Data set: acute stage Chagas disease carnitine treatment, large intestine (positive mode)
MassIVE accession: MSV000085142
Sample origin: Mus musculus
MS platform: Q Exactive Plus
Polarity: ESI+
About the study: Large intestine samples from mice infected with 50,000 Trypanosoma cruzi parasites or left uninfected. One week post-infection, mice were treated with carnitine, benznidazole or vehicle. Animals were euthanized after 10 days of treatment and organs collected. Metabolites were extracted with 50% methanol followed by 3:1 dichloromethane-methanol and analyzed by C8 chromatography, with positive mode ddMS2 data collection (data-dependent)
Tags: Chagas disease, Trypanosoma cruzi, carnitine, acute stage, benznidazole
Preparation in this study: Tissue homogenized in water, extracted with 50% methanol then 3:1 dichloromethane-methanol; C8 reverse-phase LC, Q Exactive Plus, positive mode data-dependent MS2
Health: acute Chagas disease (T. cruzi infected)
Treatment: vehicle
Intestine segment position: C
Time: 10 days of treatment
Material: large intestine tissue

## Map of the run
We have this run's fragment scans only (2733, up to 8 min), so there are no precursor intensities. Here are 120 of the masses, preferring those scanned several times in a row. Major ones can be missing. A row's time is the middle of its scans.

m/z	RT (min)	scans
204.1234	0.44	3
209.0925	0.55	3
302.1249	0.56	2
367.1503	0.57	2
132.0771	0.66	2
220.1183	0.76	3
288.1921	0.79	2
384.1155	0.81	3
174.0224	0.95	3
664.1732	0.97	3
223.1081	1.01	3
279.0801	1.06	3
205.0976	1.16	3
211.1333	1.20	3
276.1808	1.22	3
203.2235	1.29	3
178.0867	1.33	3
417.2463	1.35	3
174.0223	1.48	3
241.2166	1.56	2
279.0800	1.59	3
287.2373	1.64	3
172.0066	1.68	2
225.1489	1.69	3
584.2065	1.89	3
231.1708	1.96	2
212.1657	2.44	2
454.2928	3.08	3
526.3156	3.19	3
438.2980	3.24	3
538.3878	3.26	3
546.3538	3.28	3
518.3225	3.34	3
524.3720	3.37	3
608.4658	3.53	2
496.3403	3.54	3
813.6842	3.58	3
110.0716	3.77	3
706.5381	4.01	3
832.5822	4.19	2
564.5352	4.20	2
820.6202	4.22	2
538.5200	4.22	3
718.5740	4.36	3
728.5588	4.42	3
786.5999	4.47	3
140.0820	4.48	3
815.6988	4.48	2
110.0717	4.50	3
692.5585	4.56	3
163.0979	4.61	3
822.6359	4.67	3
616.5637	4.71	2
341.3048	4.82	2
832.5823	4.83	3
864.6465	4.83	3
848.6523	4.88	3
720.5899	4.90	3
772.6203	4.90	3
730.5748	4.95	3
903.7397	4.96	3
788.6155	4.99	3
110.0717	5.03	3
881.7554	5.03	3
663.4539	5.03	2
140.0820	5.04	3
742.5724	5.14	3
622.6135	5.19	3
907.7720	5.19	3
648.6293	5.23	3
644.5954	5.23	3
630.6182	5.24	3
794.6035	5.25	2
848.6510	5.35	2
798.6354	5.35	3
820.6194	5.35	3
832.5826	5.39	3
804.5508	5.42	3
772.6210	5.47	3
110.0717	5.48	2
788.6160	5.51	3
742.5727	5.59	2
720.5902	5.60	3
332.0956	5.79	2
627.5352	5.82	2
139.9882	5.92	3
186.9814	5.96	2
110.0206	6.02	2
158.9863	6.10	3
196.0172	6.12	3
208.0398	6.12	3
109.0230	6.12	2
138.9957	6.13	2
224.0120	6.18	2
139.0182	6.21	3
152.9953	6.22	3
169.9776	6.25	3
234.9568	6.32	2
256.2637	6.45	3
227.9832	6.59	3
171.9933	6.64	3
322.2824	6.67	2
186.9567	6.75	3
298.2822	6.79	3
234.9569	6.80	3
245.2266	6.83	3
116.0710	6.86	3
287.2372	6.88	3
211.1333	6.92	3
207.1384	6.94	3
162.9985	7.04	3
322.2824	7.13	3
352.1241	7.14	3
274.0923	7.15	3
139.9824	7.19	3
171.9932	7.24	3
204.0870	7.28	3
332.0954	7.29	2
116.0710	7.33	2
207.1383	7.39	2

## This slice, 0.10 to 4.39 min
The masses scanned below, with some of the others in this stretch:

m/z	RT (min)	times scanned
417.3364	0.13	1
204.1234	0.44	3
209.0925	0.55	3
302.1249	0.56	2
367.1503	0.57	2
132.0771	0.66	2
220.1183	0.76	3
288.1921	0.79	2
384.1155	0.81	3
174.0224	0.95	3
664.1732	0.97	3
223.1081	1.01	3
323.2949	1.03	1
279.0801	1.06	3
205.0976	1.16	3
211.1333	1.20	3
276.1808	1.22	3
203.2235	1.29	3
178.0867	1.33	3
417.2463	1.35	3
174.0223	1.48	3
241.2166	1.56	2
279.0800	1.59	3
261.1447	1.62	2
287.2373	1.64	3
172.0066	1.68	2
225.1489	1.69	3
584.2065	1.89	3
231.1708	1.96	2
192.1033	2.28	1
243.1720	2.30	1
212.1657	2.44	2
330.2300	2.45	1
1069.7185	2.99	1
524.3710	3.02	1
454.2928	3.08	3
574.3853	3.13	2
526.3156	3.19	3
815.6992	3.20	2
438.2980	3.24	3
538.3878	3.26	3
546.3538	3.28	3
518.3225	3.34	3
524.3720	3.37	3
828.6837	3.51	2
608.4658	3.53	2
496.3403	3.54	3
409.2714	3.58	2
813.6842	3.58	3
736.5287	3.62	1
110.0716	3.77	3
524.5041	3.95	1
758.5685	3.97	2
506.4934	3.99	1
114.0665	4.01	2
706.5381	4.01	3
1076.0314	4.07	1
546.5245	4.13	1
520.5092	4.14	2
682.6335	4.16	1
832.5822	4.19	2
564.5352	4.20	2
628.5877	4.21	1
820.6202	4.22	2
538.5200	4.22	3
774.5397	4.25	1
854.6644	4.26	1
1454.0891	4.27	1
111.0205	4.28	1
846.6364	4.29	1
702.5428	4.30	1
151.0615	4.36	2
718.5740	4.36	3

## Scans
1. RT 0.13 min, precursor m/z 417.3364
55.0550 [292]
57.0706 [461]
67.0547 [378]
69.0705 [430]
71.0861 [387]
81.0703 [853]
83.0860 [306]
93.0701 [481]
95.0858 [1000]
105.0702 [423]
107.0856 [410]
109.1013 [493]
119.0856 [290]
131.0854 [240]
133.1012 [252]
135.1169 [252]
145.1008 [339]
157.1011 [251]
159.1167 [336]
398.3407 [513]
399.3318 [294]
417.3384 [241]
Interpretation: Fragments with one fitting formula: 159.1167 C12H15+, 157.1011 C12H13+, 135.1169 C10H15+, 133.1012 C10H13+, 131.0854 C10H11+, 119.0856 C9H11+, 109.1013 C8H13+, 107.0856 C8H11+, 105.0702 C8H9+, 95.0858 C7H11+, 93.0701 C7H9+, 83.0860 C6H11+, 81.0703 C6H9+, 71.0861 C5H11+, 69.0705 C5H9+, 67.0547 C5H7+, 57.0706 C4H9+, 55.0550 C4H7+. Formula: undetermined. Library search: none.

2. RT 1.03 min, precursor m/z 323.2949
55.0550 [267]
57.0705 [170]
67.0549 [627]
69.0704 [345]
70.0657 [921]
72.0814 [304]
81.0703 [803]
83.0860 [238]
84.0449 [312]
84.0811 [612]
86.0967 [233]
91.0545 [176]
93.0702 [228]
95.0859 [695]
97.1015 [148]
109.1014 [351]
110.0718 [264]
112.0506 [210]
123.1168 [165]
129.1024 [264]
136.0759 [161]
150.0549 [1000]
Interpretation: Fragments with one fitting formula: 123.1168 C9H15+, 112.0506 C4H6N3O+, 110.0718 C5H8N3+, 109.1014 C8H13+, 97.1015 C7H13+, 95.0859 C7H11+, 93.0702 C7H9+, 91.0545 C7H7+, 86.0967 C5H12N+, 84.0811 C5H10N+, 84.0449 C4H6NO+, 83.0860 C6H11+, 81.0703 C6H9+, 72.0814 C4H10N+, 70.0657 C4H8N+, 69.0704 C5H9+, 67.0549 C5H7+, 57.0705 C4H9+, 55.0550 C4H7+. Formula: undetermined. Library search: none.

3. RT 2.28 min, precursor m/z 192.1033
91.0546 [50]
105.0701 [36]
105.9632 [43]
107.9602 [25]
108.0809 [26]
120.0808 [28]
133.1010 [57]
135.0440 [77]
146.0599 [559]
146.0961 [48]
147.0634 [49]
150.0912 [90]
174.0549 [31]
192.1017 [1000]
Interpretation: Fragments with one fitting formula: 146.0961 C10H12N+, 133.1010 C10H13+, 120.0808 C8H10N+, 105.0701 C8H9+, 91.0546 C7H7+. Formula: undetermined. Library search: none.

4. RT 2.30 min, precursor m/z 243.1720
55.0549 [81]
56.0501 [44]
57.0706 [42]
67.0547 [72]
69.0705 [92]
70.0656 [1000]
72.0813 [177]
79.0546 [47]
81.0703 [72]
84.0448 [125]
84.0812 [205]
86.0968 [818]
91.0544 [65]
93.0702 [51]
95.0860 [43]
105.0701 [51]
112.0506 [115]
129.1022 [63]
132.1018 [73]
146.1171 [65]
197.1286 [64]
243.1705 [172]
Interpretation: Fragments with one fitting formula: 105.0701 C8H9+, 93.0702 C7H9+, 91.0544 C7H7+, 86.0968 C5H12N+, 84.0812 C5H10N+, 84.0448 C4H6NO+, 81.0703 C6H9+, 72.0813 C4H10N+, 70.0656 C4H8N+, 69.0705 C5H9+, 67.0547 C5H7+, 55.0549 C4H7+. Formula: undetermined. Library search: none.

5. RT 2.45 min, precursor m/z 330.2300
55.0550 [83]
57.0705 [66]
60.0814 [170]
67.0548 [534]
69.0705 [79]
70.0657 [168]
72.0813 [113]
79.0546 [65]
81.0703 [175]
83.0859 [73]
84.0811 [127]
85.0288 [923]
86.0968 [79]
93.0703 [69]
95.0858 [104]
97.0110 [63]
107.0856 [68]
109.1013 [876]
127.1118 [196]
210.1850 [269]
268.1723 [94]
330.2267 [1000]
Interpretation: Fragments with one fitting formula: 127.1118 C8H15O+, 109.1013 C8H13+, 107.0856 C8H11+, 95.0858 C7H11+, 93.0703 C7H9+, 86.0968 C5H12N+, 85.0288 C4H5O2+, 84.0811 C5H10N+, 83.0859 C6H11+, 81.0703 C6H9+, 79.0546 C6H7+, 72.0813 C4H10N+, 70.0657 C4H8N+, 69.0705 C5H9+, 67.0548 C5H7+, 60.0814 C3H10N+, 57.0705 C4H9+, 55.0550 C4H7+. Formula: undetermined. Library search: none.

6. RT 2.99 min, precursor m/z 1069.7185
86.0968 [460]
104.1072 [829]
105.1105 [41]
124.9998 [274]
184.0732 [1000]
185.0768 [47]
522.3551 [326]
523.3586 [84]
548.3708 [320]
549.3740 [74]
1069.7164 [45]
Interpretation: Probably LPC 18:0, C26H54NO7P, as [2M+Na]+. Another ion of the same compound would help confirm this. Confidence 0.82.
Fragment ions:
86.0968 C5H12N+
104.1072 C5H14NO+
1069.7164 C52H108N2NaO14P2+ precursor

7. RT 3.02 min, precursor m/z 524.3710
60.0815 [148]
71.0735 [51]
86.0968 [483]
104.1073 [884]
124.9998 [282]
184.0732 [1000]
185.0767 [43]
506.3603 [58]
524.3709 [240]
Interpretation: Elutes with scan 6, and together they fit one molecule, C26H54NO7P, as [2M+Na]+ there and [M+H]+ here. lysophosphatidylcholine; LPC 18:0; C26H54NO7P; [M+H]+.
Fragment ions:
60.0815 C3H10N+
86.0968 C5H12N+
104.1073 C5H14NO+
124.9998 C2H6O4P+
184.0732 C5H15NO4P+
506.3603 C26H53NO6P+ (loss of H2O)
524.3709 C26H55NO7P+ precursor

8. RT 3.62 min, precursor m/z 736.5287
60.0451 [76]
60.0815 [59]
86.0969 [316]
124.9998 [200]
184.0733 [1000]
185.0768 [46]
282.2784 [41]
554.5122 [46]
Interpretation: Level 3: PC O-34:6 | C42H74NO7P | [M+H]+.
Fragment ions:
60.0451 C2H6NO+
60.0815 C3H10N+
86.0969 C5H12N+
124.9998 C2H6O4P+
184.0733 C5H15NO4P+

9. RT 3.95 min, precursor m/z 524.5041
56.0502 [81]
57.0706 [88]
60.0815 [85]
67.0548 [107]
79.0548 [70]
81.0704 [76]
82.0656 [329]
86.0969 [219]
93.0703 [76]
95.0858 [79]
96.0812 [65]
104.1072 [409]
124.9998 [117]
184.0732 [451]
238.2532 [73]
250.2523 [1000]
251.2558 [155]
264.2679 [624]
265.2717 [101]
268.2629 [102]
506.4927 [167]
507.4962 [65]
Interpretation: Level 3: Cer 33:1;O2 | C33H65NO3 | [M+H]+.
Fragment ions:
56.0502 C3H6N+
57.0706 C4H9+
67.0548 C5H7+
79.0548 C6H7+
81.0704 C6H9+
82.0656 C5H8N+
93.0703 C7H9+
95.0858 C7H11+
96.0812 C6H10N+
238.2532 C16H32N+
268.2629 C17H34NO+
506.4927 C33H64NO2+ (loss of H2O)

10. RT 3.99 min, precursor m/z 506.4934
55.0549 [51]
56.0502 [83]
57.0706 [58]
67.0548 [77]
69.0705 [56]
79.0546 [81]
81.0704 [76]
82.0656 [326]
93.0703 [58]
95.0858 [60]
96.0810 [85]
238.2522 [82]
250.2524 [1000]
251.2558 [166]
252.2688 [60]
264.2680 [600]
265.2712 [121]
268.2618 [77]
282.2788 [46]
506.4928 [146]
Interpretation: Comes out with scan 9, and together they fit one molecule, C33H65NO3, as [M+H]+ there and [M+H-H2O]+ here. So this ion is probably C33H64NO2+.

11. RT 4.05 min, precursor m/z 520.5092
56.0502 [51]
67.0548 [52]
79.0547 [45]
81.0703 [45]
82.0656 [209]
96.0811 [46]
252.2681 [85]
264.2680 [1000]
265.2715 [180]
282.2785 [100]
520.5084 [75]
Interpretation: The ion is C34H66NO2+.

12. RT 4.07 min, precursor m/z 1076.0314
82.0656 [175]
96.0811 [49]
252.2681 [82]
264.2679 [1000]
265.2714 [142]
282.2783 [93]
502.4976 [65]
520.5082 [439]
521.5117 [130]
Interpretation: The ion is C68H135N2O6+.

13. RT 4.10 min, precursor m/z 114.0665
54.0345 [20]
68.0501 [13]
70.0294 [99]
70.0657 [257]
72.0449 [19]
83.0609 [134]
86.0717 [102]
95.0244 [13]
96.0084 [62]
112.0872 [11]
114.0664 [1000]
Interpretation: The ion is C4H8N3O+.

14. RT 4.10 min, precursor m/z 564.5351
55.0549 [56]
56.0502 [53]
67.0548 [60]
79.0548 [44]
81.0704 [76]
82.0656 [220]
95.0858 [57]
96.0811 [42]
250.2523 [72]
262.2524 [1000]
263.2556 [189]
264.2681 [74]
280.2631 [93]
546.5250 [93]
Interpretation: Tentatively the lipid Cer 36:2;O2 (C36H69NO3, [M+H]+). Confidence 0.54.
Fragment ions:
55.0549 C4H7+
56.0502 C3H6N+
67.0548 C5H7+
79.0548 C6H7+
81.0704 C6H9+
82.0656 C5H8N+
95.0858 C7H11+
96.0811 C6H10N+
262.2524 C18H32N+
264.2681 C18H34N+
280.2631 C18H34NO+
546.5250 C36H68NO2+ (loss of H2O)

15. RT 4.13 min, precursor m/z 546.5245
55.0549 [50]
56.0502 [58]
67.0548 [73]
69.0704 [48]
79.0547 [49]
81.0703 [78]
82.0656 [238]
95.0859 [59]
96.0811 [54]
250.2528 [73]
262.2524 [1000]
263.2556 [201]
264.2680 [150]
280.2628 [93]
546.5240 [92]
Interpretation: Comes out with scan 14, and together they fit one molecule, C36H69NO3, as [M+H]+ there and [M+H-H2O]+ here. Tentatively the lipid Cer 36:2;O2 (C36H69NO3, [M+H-H2O]+). Confidence 0.68.
Fragment ions:
55.0549 C4H7+
56.0502 C3H6N+
67.0548 C5H7+
69.0704 C5H9+
79.0547 C6H7+
81.0703 C6H9+
82.0656 C5H8N+
95.0859 C7H11+
96.0811 C6H10N+
250.2528 C17H32N+
262.2524 C18H32N+
546.5240 C36H68NO2+ precursor

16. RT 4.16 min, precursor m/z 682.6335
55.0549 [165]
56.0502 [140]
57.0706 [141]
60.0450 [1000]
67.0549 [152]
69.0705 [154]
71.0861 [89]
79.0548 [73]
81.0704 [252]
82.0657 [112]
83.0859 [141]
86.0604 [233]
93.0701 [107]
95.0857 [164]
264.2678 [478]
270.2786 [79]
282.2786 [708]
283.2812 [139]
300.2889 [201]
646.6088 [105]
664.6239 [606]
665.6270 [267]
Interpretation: Tentatively the lipid Cer 42:1;O4 (C42H83NO5, [M+H]+). Confidence 0.53.
Fragment ions:
55.0549 C4H7+
56.0502 C3H6N+
57.0706 C4H9+
60.0450 C2H6NO+
67.0549 C5H7+
69.0705 C5H9+
71.0861 C5H11+
79.0548 C6H7+
81.0704 C6H9+
82.0657 C5H8N+
83.0859 C6H11+
86.0604 C4H8NO+
93.0701 C7H9+
95.0857 C7H11+
270.2786 C17H36NO+
282.2786 C18H36NO+
664.6239 C42H82NO4+ (loss of H2O)

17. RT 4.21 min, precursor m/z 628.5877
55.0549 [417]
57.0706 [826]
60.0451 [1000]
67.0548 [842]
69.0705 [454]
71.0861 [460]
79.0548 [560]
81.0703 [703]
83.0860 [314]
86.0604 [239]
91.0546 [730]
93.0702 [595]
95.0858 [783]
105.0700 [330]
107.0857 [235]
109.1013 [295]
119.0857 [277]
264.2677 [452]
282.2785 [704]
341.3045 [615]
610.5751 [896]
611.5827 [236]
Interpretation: Tentatively the lipid Cer 38:0;O4 (C38H77NO5, [M+H]+). Confidence 0.76.
Fragment ions:
55.0549 C4H7+
57.0706 C4H9+
60.0451 C2H6NO+
67.0548 C5H7+
69.0705 C5H9+
71.0861 C5H11+
79.0548 C6H7+
81.0703 C6H9+
83.0860 C6H11+
86.0604 C4H8NO+
91.0546 C7H7+
93.0702 C7H9+
95.0858 C7H11+
105.0700 C8H9+
107.0857 C8H11+
109.1013 C8H13+
119.0857 C9H11+
341.3045 C21H41O3+

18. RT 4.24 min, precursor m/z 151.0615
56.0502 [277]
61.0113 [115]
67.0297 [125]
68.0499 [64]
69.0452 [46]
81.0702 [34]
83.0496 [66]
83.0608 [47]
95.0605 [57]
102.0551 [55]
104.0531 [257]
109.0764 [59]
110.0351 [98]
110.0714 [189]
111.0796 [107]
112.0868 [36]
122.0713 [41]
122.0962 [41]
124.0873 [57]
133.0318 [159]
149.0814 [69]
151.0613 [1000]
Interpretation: Best ion formula, uncertain: C6H7N4O+.

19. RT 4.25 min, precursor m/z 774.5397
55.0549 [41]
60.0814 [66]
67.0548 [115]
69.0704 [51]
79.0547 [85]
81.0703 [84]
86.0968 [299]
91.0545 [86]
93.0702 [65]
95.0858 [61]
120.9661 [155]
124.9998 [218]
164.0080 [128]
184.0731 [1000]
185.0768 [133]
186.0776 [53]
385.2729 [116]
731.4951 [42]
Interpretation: Best ion formula, uncertain: C45H77NO7P+. Confidence 0.85. Likely class: Glycerophospholipids. This scan alone may not settle the call.
Fragment ions:
55.0549 C4H7+
60.0814 C3H10N+
67.0548 C5H7+
69.0704 C5H9+
79.0547 C6H7+
81.0703 C6H9+
86.0968 C5H12N+
91.0545 C7H7+
93.0702 C7H9+
95.0858 C7H11+
124.9998 C2H6O4P+
184.0731 C5H15NO4P+
385.2729 C18H42O6P+

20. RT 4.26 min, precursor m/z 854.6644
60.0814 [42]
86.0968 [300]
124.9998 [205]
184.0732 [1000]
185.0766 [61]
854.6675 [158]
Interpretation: Best ion formula, uncertain: C49H93NO8P+.
Fragment ions:
60.0814 C3H10N+
86.0968 C5H12N+
124.9998 C2H6O4P+
184.0732 C5H15NO4P+
854.6675 C49H93NO8P+ precursor

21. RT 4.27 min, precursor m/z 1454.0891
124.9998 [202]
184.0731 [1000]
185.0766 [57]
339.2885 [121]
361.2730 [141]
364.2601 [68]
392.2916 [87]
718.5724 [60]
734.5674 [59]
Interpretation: Probably PC O-32:2, C40H78NO7P, as [2M+Na]+. Another ion of the same compound would help confirm this. Confidence 0.78.
Fragment ions:
339.2885 C19H40NaO3+

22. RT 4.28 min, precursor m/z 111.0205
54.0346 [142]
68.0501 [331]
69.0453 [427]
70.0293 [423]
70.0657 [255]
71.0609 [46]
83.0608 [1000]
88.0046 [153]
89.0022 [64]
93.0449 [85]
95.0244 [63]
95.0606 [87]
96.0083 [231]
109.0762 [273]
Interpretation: Fragments with one fitting formula: 96.0083 C4H2NO2+, 95.0244 C4H3N2O+. Formula: undetermined. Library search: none.

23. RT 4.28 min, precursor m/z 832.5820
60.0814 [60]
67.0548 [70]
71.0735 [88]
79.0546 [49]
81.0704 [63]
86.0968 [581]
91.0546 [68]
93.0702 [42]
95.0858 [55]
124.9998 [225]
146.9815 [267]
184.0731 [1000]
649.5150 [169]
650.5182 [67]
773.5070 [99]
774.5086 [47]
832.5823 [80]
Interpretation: Best ion formula, uncertain: C46H84NNaO8P+. Confidence 0.57. Likely class: Glycerophospholipids.
Fragment ions:
60.0814 C3H10N+
67.0548 C5H7+
79.0546 C6H7+
81.0704 C6H9+
86.0968 C5H12N+
91.0546 C7H7+
93.0702 C7H9+
95.0858 C7H11+
146.9815 C2H5NaO4P+
832.5823 C46H84NNaO8P+ precursor

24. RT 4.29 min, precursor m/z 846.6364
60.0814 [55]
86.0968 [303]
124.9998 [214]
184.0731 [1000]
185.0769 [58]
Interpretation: Best ion formula, uncertain: C48H90NNaO7P+. Confidence 0.89. Likely class: Glycerophospholipids. Another ion of the same compound would help confirm this.
Fragment ions:
60.0814 C3H10N+
86.0968 C5H12N+

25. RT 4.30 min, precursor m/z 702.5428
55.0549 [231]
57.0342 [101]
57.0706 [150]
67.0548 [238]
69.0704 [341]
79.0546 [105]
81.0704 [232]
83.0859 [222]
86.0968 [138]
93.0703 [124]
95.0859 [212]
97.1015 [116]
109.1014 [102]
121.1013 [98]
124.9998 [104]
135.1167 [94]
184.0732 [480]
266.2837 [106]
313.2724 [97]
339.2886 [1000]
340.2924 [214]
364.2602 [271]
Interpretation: The ion is C39H77NO7P+. Confidence 1.00. Likely class: Glycerophospholipids.
Fragment ions:
55.0549 C4H7+
57.0342 C3H5O+
57.0706 C4H9+
67.0548 C5H7+
69.0704 C5H9+
79.0546 C6H7+
81.0704 C6H9+
83.0859 C6H11+
86.0968 C5H12N+
93.0703 C7H9+
95.0859 C7H11+
97.1015 C7H13+
109.1014 C8H13+
121.1013 C9H13+
124.9998 C2H6O4P+
135.1167 C10H15+
184.0732 C5H15NO4P+
266.2837 C18H36N+
364.2602 C22H36O4+•

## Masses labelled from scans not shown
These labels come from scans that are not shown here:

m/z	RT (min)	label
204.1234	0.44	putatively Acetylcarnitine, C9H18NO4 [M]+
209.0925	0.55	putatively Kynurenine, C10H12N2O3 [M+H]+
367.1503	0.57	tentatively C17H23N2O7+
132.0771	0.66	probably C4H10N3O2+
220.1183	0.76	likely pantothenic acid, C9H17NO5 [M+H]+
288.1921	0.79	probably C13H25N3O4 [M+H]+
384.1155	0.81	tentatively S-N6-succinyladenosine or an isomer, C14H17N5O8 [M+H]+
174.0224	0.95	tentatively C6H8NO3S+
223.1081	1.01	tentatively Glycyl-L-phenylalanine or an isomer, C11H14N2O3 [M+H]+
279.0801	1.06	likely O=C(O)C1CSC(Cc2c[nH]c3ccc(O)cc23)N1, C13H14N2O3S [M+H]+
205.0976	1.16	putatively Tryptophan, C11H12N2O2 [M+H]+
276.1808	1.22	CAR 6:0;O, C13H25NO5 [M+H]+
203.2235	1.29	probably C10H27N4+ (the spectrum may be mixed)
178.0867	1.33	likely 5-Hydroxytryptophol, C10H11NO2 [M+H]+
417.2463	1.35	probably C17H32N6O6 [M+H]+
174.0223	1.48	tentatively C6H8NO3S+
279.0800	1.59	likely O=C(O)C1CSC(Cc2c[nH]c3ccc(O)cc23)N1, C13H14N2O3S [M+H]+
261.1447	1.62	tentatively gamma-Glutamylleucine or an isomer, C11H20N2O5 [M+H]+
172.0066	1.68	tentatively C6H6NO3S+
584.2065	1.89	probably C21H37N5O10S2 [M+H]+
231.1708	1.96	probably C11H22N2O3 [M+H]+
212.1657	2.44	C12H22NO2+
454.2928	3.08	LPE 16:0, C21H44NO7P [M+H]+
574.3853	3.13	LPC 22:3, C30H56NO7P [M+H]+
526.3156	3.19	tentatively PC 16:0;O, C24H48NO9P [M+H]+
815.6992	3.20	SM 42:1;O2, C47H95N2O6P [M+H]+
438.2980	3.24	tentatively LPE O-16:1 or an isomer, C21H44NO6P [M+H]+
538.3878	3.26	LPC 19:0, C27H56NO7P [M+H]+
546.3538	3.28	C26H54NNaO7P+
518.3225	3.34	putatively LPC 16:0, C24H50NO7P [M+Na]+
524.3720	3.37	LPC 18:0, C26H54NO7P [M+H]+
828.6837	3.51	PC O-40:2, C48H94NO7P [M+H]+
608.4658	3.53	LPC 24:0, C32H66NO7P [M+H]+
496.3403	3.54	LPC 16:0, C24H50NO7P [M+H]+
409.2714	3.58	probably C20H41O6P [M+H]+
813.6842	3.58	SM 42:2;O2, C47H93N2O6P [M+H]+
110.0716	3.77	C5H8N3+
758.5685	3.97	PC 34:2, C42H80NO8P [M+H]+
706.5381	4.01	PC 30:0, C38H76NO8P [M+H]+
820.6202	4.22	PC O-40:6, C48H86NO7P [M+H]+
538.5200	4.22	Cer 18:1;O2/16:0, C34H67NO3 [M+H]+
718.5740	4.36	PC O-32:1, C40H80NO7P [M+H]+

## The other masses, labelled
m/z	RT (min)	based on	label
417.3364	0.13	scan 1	no label
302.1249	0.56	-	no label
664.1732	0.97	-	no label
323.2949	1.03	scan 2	no label
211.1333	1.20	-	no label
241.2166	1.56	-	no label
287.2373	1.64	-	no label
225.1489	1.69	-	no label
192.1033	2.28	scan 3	no label
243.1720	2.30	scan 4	no label
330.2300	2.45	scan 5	no label
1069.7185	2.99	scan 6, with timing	probably [2M+Na]+ of the molecule that gives 524.3710 (LPC 18:0)
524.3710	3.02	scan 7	LPC 18:0, C26H54NO7P [M+H]+
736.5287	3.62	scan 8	PC O-34:6, C42H74NO7P [M+H]+
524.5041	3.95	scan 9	Cer 33:1;O2, C33H65NO3 [M+H]+
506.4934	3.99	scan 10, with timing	probably [M+H-H2O]+ of the molecule that gives 524.5041 (Cer 33:1;O2)
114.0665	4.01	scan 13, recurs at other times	probably C4H8N3O+ (perhaps background, or a peak's tail)
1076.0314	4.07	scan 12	probably C68H135N2O6+
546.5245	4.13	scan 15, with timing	probably [M+H-H2O]+ of the molecule that gives 564.5352 (tentatively Cer 36:2;O2)
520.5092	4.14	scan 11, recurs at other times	probably C34H66NO2+ (perhaps background, or a peak's tail)
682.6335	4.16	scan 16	tentatively Cer 42:1;O4, C42H83NO5 [M+H]+
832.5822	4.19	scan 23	tentatively C46H84NNaO8P+
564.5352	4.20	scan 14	tentatively Cer 36:2;O2, C36H69NO3 [M+H]+
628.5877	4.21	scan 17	tentatively Cer 38:0;O4, C38H77NO5 [M+H]+
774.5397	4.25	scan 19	tentatively C45H77NO7P+
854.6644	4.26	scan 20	tentatively C49H93NO8P+
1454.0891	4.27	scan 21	likely PC O-32:2, C40H78NO7P [2M+Na]+
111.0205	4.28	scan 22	no label
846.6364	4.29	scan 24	tentatively C48H90NNaO7P+
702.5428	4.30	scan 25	C39H77NO7P+
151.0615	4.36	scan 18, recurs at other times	tentatively C6H7N4O+ (perhaps background, or a peak's tail)

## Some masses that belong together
- At 3.02 min, 2 masses probably come from one molecule, LPC 18:0 (C26H54NO7P): 524.3710 [M+H]+ and 1069.7185 [2M+Na]+.
- At 3.95 min, 2 masses probably come from one molecule, Cer 33:1;O2 (C33H65NO3): 524.5041 [M+H]+ and 506.4934 [M+H-H2O]+.
- At 4.20 min, 2 masses probably come from one molecule, tentatively Cer 36:2;O2 (C36H69NO3): 564.5352 [M+H]+ and 546.5245 [M+H-H2O]+.